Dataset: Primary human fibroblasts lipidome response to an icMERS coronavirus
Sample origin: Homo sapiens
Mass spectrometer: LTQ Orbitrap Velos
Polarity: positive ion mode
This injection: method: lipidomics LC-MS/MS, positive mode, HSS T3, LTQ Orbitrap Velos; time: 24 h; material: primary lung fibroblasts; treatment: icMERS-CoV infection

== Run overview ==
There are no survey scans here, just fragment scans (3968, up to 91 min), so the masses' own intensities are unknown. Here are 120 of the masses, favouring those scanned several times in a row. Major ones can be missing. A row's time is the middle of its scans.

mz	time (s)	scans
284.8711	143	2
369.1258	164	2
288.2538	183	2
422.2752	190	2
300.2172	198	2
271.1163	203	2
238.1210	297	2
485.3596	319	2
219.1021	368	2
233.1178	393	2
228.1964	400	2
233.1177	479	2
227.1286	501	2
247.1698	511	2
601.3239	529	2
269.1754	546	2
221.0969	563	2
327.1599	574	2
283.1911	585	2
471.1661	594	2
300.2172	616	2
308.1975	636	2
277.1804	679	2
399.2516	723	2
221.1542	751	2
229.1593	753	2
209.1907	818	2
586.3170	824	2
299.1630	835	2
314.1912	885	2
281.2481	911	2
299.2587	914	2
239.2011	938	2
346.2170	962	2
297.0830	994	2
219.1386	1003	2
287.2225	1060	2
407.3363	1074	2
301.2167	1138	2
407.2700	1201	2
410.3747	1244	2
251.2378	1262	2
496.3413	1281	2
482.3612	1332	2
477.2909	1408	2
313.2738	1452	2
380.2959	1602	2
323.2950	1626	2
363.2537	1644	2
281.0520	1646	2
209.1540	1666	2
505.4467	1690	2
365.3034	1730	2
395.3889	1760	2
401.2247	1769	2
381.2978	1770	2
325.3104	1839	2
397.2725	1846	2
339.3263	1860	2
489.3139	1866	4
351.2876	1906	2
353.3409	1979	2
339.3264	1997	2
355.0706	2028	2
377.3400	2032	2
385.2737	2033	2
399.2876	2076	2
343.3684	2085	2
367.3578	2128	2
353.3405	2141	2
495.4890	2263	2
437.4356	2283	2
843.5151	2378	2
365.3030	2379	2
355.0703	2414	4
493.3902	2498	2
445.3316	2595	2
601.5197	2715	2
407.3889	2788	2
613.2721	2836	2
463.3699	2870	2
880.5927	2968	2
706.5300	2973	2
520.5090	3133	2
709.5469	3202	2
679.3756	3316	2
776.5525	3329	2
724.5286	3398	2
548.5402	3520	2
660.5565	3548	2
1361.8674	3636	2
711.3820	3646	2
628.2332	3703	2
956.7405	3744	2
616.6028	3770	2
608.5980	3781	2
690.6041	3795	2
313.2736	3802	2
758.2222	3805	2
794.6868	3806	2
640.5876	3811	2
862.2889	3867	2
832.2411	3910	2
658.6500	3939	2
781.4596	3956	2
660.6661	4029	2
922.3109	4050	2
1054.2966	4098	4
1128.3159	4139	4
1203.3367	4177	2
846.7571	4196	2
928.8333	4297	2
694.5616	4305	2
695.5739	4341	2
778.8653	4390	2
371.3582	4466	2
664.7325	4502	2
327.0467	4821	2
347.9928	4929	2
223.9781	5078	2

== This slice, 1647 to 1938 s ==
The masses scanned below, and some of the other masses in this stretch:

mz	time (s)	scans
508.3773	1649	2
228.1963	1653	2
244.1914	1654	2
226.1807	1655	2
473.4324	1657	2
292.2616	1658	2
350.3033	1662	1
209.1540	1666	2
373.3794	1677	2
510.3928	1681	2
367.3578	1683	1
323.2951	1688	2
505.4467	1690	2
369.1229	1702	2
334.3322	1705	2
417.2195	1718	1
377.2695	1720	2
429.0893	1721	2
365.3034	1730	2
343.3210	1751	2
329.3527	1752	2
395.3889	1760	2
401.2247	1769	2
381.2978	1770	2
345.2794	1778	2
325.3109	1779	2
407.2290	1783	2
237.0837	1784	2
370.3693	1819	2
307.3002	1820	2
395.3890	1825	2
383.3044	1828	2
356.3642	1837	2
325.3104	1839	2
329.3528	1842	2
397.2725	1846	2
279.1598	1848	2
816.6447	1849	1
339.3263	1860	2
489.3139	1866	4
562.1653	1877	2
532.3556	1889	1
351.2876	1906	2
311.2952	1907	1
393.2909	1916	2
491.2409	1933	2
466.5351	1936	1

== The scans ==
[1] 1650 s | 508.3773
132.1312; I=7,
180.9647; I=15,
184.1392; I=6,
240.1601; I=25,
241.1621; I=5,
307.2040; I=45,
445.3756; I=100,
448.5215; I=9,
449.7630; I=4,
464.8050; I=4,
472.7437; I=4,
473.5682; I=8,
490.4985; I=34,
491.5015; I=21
Best ion formula, uncertain: C26H55NO6P+.

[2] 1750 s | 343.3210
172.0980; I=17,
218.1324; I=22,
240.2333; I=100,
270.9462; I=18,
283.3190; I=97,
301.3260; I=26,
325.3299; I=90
Best ion formula, uncertain: C21H43O3+. This scan alone may not settle the call.

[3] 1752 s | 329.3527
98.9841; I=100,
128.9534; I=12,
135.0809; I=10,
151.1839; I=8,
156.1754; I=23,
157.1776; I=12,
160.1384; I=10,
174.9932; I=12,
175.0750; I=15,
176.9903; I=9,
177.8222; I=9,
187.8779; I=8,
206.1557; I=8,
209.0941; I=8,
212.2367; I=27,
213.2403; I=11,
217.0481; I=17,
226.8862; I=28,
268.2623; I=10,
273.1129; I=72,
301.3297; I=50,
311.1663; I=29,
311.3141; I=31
Low-mass fragments fit 156.1754 C10H22N+.

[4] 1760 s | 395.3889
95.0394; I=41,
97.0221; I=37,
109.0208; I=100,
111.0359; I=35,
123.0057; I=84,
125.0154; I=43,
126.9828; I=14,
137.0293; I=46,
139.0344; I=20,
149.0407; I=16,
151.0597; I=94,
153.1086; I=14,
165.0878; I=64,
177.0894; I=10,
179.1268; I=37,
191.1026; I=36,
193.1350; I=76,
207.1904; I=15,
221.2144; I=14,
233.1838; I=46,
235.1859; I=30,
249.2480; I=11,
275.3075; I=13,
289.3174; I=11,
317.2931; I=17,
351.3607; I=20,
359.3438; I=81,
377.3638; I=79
Ion formula C26H51O2+; adduct and structure open. This scan alone may not settle the call. Some main peaks are unassigned, so the spectrum may be mixed.

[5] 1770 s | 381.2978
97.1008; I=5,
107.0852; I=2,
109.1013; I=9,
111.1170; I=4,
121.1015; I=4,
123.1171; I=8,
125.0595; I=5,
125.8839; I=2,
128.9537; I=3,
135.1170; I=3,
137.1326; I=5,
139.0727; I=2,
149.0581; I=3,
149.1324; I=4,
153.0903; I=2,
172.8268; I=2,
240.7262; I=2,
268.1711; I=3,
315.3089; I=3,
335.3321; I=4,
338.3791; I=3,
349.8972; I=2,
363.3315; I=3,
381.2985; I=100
Best ion formula, uncertain: C21H42NaO4+.
Peak formulas, by exact mass:
97.1008: C7H13+
107.0852: C8H11+
109.1013: C8H13+
111.1170: C8H15+
121.1015: C9H13+
123.1171: C9H15+
125.0595: C7H9O2+
135.1170: C10H15+
137.1326: C10H17+
139.0727: C6H12NaO2+
149.1324: C11H17+
153.0903: C9H13O2+
381.2985: C21H42NaO4+ (precursor)

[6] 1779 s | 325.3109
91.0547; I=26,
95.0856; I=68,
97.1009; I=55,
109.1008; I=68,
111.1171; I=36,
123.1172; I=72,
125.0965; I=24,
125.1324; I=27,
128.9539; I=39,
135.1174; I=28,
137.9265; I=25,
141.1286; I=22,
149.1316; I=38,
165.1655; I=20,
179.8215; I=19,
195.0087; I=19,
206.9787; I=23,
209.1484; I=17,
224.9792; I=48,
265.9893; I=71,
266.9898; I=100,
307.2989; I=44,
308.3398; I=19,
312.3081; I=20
Ion formula C21H41O2+; adduct and structure open. This scan alone may not settle the call.

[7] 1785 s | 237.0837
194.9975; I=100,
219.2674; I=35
Reads as inorganic or metal-containing ion. This scan alone may not settle the call.

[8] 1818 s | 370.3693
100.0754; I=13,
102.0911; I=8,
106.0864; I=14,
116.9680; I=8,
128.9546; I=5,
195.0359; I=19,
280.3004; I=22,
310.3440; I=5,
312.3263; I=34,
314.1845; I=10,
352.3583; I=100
Ion C23H48NO2+, likely [M+H]+ of C23H47NO2; structure open.
Peak formulas, by exact mass:
100.0754: C5H10NO+
102.0911: C5H12NO+
106.0864: C4H12NO2+
280.3004: C19H38N+
312.3263: C20H42NO+
352.3583: C23H46NO+

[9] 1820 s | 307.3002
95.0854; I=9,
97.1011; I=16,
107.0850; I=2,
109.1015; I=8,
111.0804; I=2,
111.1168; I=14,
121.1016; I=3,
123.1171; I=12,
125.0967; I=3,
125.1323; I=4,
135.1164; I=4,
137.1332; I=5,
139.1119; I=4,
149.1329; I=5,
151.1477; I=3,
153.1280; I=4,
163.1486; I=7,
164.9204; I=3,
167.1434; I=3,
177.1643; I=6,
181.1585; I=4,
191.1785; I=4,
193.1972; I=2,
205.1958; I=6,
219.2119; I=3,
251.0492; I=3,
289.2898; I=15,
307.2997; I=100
Ion formula C21H39O+; adduct and structure open.
Peak formulas, by exact mass:
95.0854: C7H11+
97.1011: C7H13+
107.0850: C8H11+
109.1015: C8H13+
111.0804: C7H11O+
111.1168: C8H15+
121.1016: C9H13+
123.1171: C9H15+
125.0967: C8H13O+
125.1323: C9H17+
135.1164: C10H15+
137.1332: C10H17+
139.1119: C9H15O+
149.1329: C11H17+
151.1477: C11H19+
153.1280: C10H17O+
163.1486: C12H19+
167.1434: C11H19O+
177.1643: C13H21+
181.1585: C12H21O+
205.1958: C15H25+
219.2119: C16H27+
289.2898: C21H37+
307.2997: C21H39O+ (precursor)

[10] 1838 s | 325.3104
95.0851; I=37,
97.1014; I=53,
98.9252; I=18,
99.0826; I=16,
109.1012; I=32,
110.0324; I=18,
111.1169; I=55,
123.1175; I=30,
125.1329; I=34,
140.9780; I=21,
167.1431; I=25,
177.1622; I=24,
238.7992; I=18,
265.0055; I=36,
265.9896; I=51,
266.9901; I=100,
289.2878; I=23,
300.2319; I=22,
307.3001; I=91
Ion formula C21H41O2+; adduct and structure open.
Peak formulas, by exact mass:
95.0851: C7H11+
97.1014: C7H13+
109.1012: C8H13+
111.1169: C8H15+
123.1175: C9H15+
125.1329: C9H17+
167.1431: C11H19O+
307.3001: C21H39O+

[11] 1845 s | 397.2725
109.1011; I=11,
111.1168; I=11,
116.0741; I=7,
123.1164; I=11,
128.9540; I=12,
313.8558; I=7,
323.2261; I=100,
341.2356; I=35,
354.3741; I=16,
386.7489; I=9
Low-mass fragments fit 123.1164 C9H15+, 111.1168 C8H15+, 109.1011 C8H13+.

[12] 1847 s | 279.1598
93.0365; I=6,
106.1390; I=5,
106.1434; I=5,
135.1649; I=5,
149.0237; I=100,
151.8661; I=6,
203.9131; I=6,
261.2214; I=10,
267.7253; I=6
Ion C16H23O4+, likely [M+H]+ of C16H22O4; structure open.
Peak formulas, by exact mass:
149.0237: C8H5O3+

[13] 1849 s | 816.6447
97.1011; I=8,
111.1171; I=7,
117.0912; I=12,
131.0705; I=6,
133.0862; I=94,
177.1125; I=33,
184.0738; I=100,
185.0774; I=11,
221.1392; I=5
Level 3: PC 38:1 | C46H90NO8P | [M+H]+.
Peak formulas, by exact mass:
97.1011: C7H13+
111.1171: C8H15+
117.0912: C6H13O2+
131.0705: C6H11O3+
184.0738: C5H15NO4P+

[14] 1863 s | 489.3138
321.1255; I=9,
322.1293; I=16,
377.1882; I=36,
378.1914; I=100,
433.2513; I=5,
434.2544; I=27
Ion formula C29H46O4P+; adduct and structure open. This scan alone may not settle the call. Some main peaks are unassigned, so the spectrum may be mixed.

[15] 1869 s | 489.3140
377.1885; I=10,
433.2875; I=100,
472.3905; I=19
Ion C29H46O4P+, likely [M+H]+ of C29H45O4P; structure open. This scan alone may not settle the call.
Chance of each structure for C29H45O4P [M+H]+:
bis(2,4-ditert-butylphenyl) methyl phosphate, COP(=O)(Oc1ccc(C(C)(C)C)cc1C(C)(C)C)Oc1ccc(C(C)(C)C)cc1C(C)(C)C 33%
not listed 67%
Peak formulas, by exact mass:
377.1885: C21H30O4P+
433.2875: C26H42O3P+

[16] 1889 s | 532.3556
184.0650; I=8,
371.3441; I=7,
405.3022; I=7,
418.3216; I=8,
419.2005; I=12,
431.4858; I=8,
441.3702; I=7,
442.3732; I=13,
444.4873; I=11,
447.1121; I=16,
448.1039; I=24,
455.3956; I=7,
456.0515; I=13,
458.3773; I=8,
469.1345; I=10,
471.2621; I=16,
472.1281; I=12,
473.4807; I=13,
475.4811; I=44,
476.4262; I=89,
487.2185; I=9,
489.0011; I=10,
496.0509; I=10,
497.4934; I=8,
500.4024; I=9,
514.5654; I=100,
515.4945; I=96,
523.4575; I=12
Best ion formula, uncertain: C31H51NO4P+. This ion alone may not settle the call. Some main peaks are unassigned, so the spectrum may be mixed.

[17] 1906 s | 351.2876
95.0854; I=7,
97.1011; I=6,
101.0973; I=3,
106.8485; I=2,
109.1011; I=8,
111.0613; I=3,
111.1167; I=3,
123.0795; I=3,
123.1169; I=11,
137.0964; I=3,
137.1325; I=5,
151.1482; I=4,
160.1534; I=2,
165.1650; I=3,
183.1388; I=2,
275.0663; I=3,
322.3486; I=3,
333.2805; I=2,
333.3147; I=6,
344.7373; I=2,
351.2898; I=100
Low-mass fragments fit 151.1482 C11H19+, 137.1325 C10H17+, 137.0964 C9H13O+, 123.1169 C9H15+, 111.1167 C8H15+, 109.1011 C8H13+, 97.1011 C7H13+, 95.0854 C7H11+.

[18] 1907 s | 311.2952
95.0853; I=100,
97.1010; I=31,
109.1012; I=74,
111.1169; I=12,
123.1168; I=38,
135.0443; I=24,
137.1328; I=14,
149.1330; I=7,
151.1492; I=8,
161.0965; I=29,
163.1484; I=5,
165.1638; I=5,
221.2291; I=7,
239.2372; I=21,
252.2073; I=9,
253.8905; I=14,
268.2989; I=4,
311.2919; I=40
Ion formula C20H39O2+; adduct and structure open.
Peak formulas, by exact mass:
95.0853: C7H11+
97.1010: C7H13+
109.1012: C8H13+
111.1169: C8H15+
123.1168: C9H15+
137.1328: C10H17+
149.1330: C11H17+
151.1492: C11H19+
163.1484: C12H19+
165.1638: C12H21+
239.2372: C16H31O+
311.2919: C20H39O2+ (precursor)

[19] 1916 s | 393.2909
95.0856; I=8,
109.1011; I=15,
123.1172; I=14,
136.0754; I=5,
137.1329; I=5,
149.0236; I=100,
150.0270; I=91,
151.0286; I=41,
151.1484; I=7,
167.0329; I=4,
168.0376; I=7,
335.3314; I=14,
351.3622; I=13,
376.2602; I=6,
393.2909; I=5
Low-mass fragments fit 151.1484 C11H19+, 123.1172 C9H15+, 109.1011 C8H13+, 95.0856 C7H11+.

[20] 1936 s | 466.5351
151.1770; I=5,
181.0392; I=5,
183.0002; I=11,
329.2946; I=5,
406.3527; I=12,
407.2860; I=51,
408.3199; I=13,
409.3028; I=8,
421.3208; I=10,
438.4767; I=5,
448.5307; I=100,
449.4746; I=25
Best ion formula, uncertain: C32H68N+. Some main peaks are unassigned, so the spectrum may be mixed.

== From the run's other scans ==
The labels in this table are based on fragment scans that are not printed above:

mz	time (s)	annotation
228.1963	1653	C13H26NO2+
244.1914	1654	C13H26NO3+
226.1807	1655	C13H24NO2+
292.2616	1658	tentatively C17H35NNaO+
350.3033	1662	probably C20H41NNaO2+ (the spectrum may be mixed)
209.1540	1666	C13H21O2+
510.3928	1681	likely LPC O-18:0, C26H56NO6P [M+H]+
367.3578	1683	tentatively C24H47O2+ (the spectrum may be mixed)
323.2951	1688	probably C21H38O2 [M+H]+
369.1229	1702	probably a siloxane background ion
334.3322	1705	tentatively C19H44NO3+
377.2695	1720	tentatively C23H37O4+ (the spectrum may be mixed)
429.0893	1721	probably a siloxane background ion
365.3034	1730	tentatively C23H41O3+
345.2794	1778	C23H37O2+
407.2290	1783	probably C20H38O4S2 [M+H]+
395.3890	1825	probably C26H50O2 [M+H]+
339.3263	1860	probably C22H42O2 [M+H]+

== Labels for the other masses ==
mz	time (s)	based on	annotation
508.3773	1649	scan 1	tentatively C26H55NO6P+
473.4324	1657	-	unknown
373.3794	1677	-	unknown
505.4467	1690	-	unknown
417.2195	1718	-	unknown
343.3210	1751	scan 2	tentatively C21H43O3+
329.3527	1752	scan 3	unknown
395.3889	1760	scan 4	probably C26H51O2+ (the spectrum may be mixed)
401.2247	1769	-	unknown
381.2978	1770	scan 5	tentatively C21H42NaO4+
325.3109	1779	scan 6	probably C21H41O2+
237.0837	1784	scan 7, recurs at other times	probably an inorganic or metal-containing ion (perhaps background, or a peak's tail)
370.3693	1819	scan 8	probably C23H47NO2 [M+H]+
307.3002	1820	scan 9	C21H39O+
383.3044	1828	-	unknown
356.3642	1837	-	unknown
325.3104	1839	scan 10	C21H41O2+
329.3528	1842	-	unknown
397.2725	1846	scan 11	unknown
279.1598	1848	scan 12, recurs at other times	probably C16H22O4 [M+H]+ (perhaps background, or a peak's tail)
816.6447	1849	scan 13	PC 38:1, C46H90NO8P [M+H]+
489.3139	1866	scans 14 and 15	probably C29H45O4P [M+H]+
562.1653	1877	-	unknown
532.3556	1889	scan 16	tentatively C31H51NO4P+ (the spectrum may be mixed)
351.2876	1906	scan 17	unknown
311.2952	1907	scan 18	C20H39O2+
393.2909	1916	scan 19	unknown
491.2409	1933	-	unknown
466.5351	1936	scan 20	tentatively C32H68N+ (the spectrum may be mixed)